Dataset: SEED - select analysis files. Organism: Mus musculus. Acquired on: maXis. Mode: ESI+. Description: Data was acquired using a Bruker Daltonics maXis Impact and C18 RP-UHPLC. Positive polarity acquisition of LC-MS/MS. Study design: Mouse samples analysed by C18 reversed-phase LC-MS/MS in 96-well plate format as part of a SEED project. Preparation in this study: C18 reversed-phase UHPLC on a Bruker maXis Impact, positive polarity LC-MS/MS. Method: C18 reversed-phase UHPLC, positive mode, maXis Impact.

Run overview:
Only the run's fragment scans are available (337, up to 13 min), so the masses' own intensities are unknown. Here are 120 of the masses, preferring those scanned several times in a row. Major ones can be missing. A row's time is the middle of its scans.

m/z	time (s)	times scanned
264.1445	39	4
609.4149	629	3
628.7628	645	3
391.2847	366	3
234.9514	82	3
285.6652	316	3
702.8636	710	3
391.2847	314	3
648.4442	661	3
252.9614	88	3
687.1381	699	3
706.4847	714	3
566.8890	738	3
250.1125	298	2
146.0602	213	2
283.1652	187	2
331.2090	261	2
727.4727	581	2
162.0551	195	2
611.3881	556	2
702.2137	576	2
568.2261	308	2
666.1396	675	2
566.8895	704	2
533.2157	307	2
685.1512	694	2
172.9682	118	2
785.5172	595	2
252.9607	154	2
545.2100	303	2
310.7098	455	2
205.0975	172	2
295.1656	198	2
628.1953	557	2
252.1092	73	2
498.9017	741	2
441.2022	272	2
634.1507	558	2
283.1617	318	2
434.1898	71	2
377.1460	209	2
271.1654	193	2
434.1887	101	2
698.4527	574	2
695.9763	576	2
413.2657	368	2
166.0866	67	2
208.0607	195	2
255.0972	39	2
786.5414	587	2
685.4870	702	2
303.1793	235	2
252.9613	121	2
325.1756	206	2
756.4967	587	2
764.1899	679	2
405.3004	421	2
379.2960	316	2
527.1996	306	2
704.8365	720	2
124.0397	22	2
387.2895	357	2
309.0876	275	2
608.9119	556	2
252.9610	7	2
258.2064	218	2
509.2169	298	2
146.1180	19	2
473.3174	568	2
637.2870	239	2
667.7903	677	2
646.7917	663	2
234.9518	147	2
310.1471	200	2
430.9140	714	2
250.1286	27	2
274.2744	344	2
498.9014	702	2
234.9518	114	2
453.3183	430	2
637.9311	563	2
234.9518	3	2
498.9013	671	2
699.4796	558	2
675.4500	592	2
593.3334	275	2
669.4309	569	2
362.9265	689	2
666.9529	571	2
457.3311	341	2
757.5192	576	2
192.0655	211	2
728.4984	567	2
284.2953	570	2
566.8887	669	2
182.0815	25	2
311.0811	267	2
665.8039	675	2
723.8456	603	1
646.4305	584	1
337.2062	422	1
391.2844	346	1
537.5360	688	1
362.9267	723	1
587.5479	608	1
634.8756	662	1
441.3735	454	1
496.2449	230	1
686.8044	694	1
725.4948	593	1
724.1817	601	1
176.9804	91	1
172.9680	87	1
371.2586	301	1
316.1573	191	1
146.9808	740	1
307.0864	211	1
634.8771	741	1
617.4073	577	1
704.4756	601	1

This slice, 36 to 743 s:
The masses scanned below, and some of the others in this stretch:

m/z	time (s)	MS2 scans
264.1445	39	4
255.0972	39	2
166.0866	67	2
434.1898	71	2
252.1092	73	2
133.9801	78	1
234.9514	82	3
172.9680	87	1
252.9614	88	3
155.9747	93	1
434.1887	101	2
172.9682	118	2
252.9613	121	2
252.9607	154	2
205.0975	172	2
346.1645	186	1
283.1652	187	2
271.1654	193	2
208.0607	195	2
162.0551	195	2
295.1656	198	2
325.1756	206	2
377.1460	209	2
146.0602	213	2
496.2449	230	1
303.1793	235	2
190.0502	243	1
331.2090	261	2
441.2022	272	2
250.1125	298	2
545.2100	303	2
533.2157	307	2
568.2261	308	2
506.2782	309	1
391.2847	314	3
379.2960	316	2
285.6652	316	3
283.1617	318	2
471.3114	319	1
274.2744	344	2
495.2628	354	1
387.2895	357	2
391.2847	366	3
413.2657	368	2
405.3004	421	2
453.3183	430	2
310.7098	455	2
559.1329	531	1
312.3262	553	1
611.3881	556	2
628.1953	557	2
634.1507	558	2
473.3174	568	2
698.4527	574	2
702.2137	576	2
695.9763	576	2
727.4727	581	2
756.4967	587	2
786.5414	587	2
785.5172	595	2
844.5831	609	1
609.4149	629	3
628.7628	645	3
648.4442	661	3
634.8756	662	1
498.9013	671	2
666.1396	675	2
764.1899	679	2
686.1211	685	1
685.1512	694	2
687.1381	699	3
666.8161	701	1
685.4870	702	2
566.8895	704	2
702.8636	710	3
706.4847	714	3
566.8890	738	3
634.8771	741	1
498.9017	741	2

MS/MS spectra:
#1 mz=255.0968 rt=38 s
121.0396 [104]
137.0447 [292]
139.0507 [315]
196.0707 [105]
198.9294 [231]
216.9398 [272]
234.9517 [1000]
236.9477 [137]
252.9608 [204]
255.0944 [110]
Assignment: Ion formula probably C11H15N2O5+. Some main peaks are unassigned, so the spectrum may be mixed.

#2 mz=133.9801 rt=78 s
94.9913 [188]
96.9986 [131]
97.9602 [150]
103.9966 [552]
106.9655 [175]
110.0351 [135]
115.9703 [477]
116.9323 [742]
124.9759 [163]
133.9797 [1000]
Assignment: Reads as inorganic or metal-containing ion.

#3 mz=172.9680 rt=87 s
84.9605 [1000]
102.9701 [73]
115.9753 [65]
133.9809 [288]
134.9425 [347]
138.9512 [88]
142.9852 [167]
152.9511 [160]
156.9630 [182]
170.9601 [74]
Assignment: Reads as inorganic or metal-containing ion.

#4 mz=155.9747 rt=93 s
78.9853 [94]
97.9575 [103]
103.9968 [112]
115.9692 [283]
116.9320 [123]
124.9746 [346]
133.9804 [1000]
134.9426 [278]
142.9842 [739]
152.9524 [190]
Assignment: Reads as inorganic or metal-containing ion.

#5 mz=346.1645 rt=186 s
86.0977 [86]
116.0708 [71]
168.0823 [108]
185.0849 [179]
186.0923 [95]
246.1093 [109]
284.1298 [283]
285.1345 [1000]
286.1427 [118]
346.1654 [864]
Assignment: Precursor loses C2H4O2 to 286.1427. Low-mass fragments fit 116.0708 C5H10NO2+.

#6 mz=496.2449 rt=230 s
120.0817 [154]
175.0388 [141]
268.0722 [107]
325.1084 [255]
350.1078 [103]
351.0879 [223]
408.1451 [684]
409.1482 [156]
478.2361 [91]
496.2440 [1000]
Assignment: Ion C27H34N3O6+, likely [M+H]+ of C27H33N3O6; structure open.
Chance of each structure for C27H33N3O6 [M+H]+: COc1ccc2cc1Oc1cc(cc(OC)c1O)C=CC(=O)NCCCCNCCCNC(=O)C=C2 7% | COc1cc2cc(OC)c1C=CC(=O)NCCCCNCCCNC(=O)C=Cc1ccc(O)c(c1)O2 4% | COc1cc2ccc1Oc1cc(cc(OC)c1O)C=CC(=O)NCCCCNCCCNC(=O)C=C2 (in silico) 4% | not listed 85%
Annotated peaks: 120.0817 = C8H10N+ | 175.0388 = C10H7O3+ | 268.0722 = C14H10N3O3+ | 325.1084 = C19H17O5+ | 351.0879 = C20H15O6+ | 408.1451 = C23H22NO6+ (loss of C4H12N2) | 478.2361 = C27H32N3O5+ (loss of H2O) | 496.2440 = precursor

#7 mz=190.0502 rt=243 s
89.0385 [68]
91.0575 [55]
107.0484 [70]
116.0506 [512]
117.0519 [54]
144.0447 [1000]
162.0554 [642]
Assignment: [M+H]+ of C10H7NO3, probably Kynurenic acid, O=C(O)c1cc(=O)c2ccccc2[nH]1.
Chance of each structure for C10H7NO3 [M+H]+: Kynurenic acid, O=C(O)c1cc(=O)c2ccccc2[nH]1 76% | 8-hydroxy-2-quinolinecarboxylic acid, O=C(O)c1ccc2cccc(O)c2n1 5% | not listed 19%
Annotated peaks: 89.0385 = C7H5+ | 107.0484 = C7H7O+ (loss of C3HNO2) | 116.0506 = C8H6N+ (loss of C2H2O3) | 144.0447 = C9H6NO+ (loss of CH2O2) | 162.0554 = C9H8NO2+ (loss of CO)

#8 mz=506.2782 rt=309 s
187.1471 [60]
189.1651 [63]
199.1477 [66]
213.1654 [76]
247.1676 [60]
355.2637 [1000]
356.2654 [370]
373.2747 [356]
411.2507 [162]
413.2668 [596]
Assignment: No annotation.

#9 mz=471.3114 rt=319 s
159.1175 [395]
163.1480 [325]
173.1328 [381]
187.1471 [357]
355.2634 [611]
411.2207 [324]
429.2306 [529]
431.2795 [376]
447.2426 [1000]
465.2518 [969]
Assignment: Ion formula C29H43O5+; adduct and structure open. This scan alone may not settle the call.

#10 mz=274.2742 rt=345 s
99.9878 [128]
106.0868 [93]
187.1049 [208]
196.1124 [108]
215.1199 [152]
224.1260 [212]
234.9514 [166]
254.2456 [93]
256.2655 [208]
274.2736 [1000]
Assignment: Ion formula probably C16H36NO2+.

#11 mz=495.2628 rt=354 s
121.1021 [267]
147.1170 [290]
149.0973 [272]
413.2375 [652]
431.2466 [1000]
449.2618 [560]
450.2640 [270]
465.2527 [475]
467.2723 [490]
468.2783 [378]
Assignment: Precursor loses CH2O to 465.2527, CH2O2 + H2O to 431.2466. Low-mass fragments fit 149.0973 C10H13O+, 147.1170 C11H15+, 121.1021 C9H13+.

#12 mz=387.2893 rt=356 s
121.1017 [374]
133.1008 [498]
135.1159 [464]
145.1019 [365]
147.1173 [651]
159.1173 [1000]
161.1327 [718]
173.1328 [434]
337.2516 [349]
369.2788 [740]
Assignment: [M+H-2H2O]+ of C25H42O5; probably COC(=O)CCC(C)C1CCC2C3C(O)C(O)C4CC(O)CCC4(C)C3CCC12C or a near isomer.
Chance of each structure: COC(=O)CCC(C)C1CCC2C3C(O)C(O)C4CC(O)CCC4(C)C3CCC12C as [M+H-2H2O]+ 23% | COC(=O)CCC(C)C1CCC2C3C(O)CC4(O)CC(O)CCC4(C)C3CCC12C as [M+H-2H2O]+ 8% | COC(=O)CCC(C)C1CCC2C3CC(=O)C4CC(O)CCC4(C)C3CCC12C as [M+H-H2O]+ 4% | not listed 65%
Annotated peaks: 121.1017 = C9H13+ | 133.1008 = C10H13+ | 145.1019 = C11H13+ | 147.1173 = C11H15+ | 159.1173 = C12H15+ | 161.1327 = C12H17+ | 173.1328 = C13H17+ | 369.2788 = C25H37O2+ (loss of H2O)

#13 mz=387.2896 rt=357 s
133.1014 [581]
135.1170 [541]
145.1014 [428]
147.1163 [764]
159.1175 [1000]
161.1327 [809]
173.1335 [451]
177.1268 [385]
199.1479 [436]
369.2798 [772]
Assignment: Ion formula C25H39O3+; adduct and structure open.
Annotated peaks: 133.1014 = C10H13+ | 135.1170 = C10H15+ | 145.1014 = C11H13+ | 147.1163 = C11H15+ | 159.1175 = C12H15+ | 161.1327 = C12H17+ | 173.1335 = C13H17+ | 199.1479 = C15H19+ | 369.2798 = C25H37O2+ (loss of H2O)

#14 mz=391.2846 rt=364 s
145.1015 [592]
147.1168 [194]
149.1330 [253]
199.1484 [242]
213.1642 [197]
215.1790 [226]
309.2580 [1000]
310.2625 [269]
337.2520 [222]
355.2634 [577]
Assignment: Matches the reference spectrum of 12-Ketolithocholic acid. Formula C24H38O4, ion [M+H]+, structure CC(CCC(=O)O)C1CCC2C3CCC4CC(O)CCC4(C)C3CC(=O)C12C.
Annotated peaks: 145.1015 = C11H13+ | 147.1168 = C11H15+ | 149.1330 = C11H17+ | 199.1484 = C15H19+ | 213.1642 = C16H21+ | 215.1790 = C16H23+ | 309.2580 = C23H33+ | 337.2520 = C24H33O+ (loss of 3 H2O) | 355.2634 = C24H35O2+ (loss of 2 H2O)

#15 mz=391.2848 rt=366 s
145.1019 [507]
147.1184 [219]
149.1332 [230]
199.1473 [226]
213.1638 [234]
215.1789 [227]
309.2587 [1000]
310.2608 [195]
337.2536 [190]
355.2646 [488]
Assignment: C24H38O4, seen as [M+H]+. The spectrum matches 12-Ketolithocholic acid, C1CC2C3CCC4CC(O)CCC4(C)C3CC(=O)C2(C)C1C(C)CCC(=O)O (MSI level 2).
Annotated peaks: 145.1019 = C11H13+ | 149.1332 = C11H17+ | 213.1638 = C16H21+ | 309.2587 = C23H33+ | 337.2536 = C24H33O+ (loss of 3 H2O) | 355.2646 = C24H35O2+ (loss of 2 H2O)

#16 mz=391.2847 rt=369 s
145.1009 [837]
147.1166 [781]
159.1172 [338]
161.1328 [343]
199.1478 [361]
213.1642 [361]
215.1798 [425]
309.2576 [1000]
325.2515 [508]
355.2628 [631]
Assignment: Putatively 12-Ketolithocholic acid (C24H38O4, [M+H]+): CC(CCC(=O)O)C1CCC2C3CCC4CC(O)CCC4(C)C3CC(=O)C12C.
Annotated peaks: 145.1009 = C11H13+ | 147.1166 = C11H15+ | 159.1172 = C12H15+ | 161.1328 = C12H17+ | 199.1478 = C15H19+ | 213.1642 = C16H21+ | 215.1798 = C16H23+ | 309.2576 = C23H33+ | 355.2628 = C24H35O2+ (loss of 2 H2O)

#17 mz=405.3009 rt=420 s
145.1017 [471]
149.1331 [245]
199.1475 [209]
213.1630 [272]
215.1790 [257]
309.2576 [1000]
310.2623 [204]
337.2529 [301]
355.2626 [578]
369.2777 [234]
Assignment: [M+H]+ of methyl (3alpha)-3-hydroxy-12-oxocholan-24-oate (C25H40O4); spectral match. COC(=O)CCC(C)C1CCC2C3CCC4CC(O)CCC4(C)C3CC(=O)C12C.
Annotated peaks: 145.1017 = C11H13+ | 149.1331 = C11H17+ | 215.1790 = C16H23+ | 309.2576 = C23H33+ | 337.2529 = C24H33O+ | 355.2626 = C24H35O2+

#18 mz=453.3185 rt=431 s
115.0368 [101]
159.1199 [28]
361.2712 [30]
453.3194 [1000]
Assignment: Ion formula C24H46NaO6+; adduct and structure open.
Chance of each structure for C24H46O6 [M+Na]+: Sorbitan stearate, CCCCCCCCCCCCCCCCCC(=O)OCC(O)C1OCC(O)C1O 11% | CCC(OC)C(C)CCC(O)C(C)C=CC=C(C)CC(OC)C(CC(O)OC)OC 4% | not listed 85%
Annotated peaks: 115.0368 = C3H8NaO3+ | 361.2712 = C21H38NaO3+ (loss of C3H8O3) | 453.3194 = precursor

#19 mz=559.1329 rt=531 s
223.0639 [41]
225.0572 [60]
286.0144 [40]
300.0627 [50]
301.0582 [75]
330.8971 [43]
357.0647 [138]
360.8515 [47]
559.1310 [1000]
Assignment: Reads as siloxane background ion. This scan alone may not settle the call.

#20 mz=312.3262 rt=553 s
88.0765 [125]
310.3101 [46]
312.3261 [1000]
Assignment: Ion C20H42NO+, likely [M+H]+ of C20H41NO; structure open.
Chance of each structure for C20H41NO [M+H]+: 4-hexadecylmorpholine, CCCCCCCCCCCCCCCCN1CCOCC1 20% | not listed 80%
Annotated peaks: 88.0765 = C4H10NO+ | 312.3261 = precursor

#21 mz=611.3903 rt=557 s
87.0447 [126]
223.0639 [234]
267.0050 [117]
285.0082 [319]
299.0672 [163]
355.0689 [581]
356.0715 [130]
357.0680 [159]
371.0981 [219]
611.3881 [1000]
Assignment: Reads as siloxane background ion.

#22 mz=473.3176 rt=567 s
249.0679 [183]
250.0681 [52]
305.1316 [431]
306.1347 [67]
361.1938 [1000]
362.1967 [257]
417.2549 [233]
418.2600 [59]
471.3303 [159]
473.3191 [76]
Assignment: Ion C29H46O3P+, likely [M+H]+ of C29H45O3P; structure open.
Chance of each structure for C29H45O3P [M+H]+: CC(C)(C)c1ccc(OP(C)(=O)Oc2ccc(C(C)(C)C)cc2C(C)(C)C)c(C(C)(C)C)c1 25% | bis(2,4-ditert-butylphenyl) methyl phosphite, COP(Oc1ccc(C(C)(C)C)cc1C(C)(C)C)Oc1ccc(C(C)(C)C)cc1C(C)(C)C 14% | Cc1cc(C(C)(C)C)c(OP(O)Oc2ccc(C(C)(C)C)cc2C(C)(C)C)c(C(C)(C)C)c1 11% | not listed 50%
Annotated peaks: 249.0679 = C13H14O3P+ | 305.1316 = C17H22O3P+ | 361.1938 = C21H30O3P+ | 417.2549 = C25H38O3P+ (loss of C4H8) | 473.3191 = precursor

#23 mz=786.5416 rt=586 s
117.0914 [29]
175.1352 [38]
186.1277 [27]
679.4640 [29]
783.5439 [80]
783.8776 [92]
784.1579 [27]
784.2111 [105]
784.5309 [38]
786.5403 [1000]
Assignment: Low-mass fragments fit 117.0914 C6H13O2+.

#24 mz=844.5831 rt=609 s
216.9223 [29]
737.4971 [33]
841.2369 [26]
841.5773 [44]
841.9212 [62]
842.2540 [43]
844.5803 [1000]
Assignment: Ion formula probably C47H84NNaO8P+.

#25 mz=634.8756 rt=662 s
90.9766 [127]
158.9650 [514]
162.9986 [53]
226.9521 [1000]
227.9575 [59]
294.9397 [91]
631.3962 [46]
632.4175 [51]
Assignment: Reads as salt cluster ion.

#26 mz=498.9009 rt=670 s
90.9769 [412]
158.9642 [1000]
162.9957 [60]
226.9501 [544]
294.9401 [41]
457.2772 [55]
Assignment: Reads as salt cluster ion.

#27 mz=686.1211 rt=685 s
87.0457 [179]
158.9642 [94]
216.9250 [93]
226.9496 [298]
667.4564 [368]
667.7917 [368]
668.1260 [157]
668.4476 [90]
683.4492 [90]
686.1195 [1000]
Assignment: Reads as inorganic or metal-containing ion. This scan alone may not settle the call.

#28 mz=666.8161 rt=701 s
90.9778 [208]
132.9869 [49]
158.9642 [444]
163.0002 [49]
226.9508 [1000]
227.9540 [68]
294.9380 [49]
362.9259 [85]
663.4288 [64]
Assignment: Reads as inorganic or metal-containing ion.

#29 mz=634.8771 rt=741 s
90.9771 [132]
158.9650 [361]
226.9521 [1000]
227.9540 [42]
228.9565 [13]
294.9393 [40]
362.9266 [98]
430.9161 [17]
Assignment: Reads as salt cluster ion.

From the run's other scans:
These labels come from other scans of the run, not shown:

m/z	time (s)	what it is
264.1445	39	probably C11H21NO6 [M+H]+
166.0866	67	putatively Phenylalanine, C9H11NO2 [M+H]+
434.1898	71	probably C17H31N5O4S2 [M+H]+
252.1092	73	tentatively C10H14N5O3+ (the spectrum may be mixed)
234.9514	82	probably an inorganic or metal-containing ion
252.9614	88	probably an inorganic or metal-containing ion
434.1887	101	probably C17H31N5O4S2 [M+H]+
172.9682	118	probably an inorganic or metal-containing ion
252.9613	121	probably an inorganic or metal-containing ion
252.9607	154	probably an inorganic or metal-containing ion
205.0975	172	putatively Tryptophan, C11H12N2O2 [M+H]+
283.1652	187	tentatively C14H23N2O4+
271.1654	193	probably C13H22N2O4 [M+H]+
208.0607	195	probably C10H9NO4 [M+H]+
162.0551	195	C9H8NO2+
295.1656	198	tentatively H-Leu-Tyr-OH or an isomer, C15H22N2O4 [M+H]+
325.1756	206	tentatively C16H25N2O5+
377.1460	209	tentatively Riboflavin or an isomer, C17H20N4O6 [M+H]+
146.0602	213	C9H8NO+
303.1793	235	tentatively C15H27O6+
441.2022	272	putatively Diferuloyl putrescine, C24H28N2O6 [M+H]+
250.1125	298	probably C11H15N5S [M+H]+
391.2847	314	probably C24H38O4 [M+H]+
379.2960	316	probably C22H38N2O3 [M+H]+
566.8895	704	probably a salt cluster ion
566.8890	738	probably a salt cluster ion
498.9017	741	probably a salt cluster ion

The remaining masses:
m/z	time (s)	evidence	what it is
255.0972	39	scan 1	tentatively C11H15N2O5+ (the spectrum may be mixed)
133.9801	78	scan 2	probably an inorganic or metal-containing ion
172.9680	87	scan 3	probably an inorganic or metal-containing ion
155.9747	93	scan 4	probably an inorganic or metal-containing ion
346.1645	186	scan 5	unassigned
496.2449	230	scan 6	probably C27H33N3O6 [M+H]+
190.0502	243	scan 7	likely Kynurenic acid, C10H7NO3 [M+H]+
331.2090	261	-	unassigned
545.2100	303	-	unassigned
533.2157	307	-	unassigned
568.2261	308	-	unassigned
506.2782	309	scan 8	unassigned
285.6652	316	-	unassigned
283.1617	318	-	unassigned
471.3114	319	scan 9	probably C29H43O5+
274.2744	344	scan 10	tentatively C16H36NO2+
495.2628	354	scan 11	unassigned
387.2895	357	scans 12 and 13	likely COC(=O)CCC(C)C1CCC2C3C(O)C(O)C4CC(O)CCC4(C)C3CCC12C or an isomer, C25H42O5 [M+H-2H2O]+
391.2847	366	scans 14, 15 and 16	putatively 12-Ketolithocholic acid, C24H38O4 [M+H]+
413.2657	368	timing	probably [M+Na]+ of the molecule that gives 391.2847 (putatively 12-Ketolithocholic acid)
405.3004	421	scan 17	putatively methyl (3alpha)-3-hydroxy-12-oxocholan-24-oate, C25H40O4 [M+H]+
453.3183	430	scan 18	C24H46NaO6+
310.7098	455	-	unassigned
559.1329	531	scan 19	probably a siloxane background ion
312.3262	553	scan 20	probably C20H41NO [M+H]+
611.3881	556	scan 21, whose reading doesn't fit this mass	unassigned
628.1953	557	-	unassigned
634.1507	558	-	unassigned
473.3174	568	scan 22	probably C29H45O3P [M+H]+
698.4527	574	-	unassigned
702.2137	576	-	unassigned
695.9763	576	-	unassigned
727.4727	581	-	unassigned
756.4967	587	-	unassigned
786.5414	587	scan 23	unassigned
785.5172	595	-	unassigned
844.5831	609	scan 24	tentatively C47H84NNaO8P+
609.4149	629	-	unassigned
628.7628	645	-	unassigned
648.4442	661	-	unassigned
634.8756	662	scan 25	probably a salt cluster ion
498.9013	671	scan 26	probably a salt cluster ion
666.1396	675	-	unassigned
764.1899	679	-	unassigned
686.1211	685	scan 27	probably an inorganic or metal-containing ion
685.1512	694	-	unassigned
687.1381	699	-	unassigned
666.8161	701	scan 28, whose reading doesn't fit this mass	unassigned
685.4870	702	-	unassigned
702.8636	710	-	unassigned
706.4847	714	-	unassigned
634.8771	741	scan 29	probably a salt cluster ion

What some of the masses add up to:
- At 366 s, 2 masses probably come from one molecule, putatively 12-Ketolithocholic acid (C24H38O4): 391.2847 [M+H]+ and 413.2657 [M+Na]+.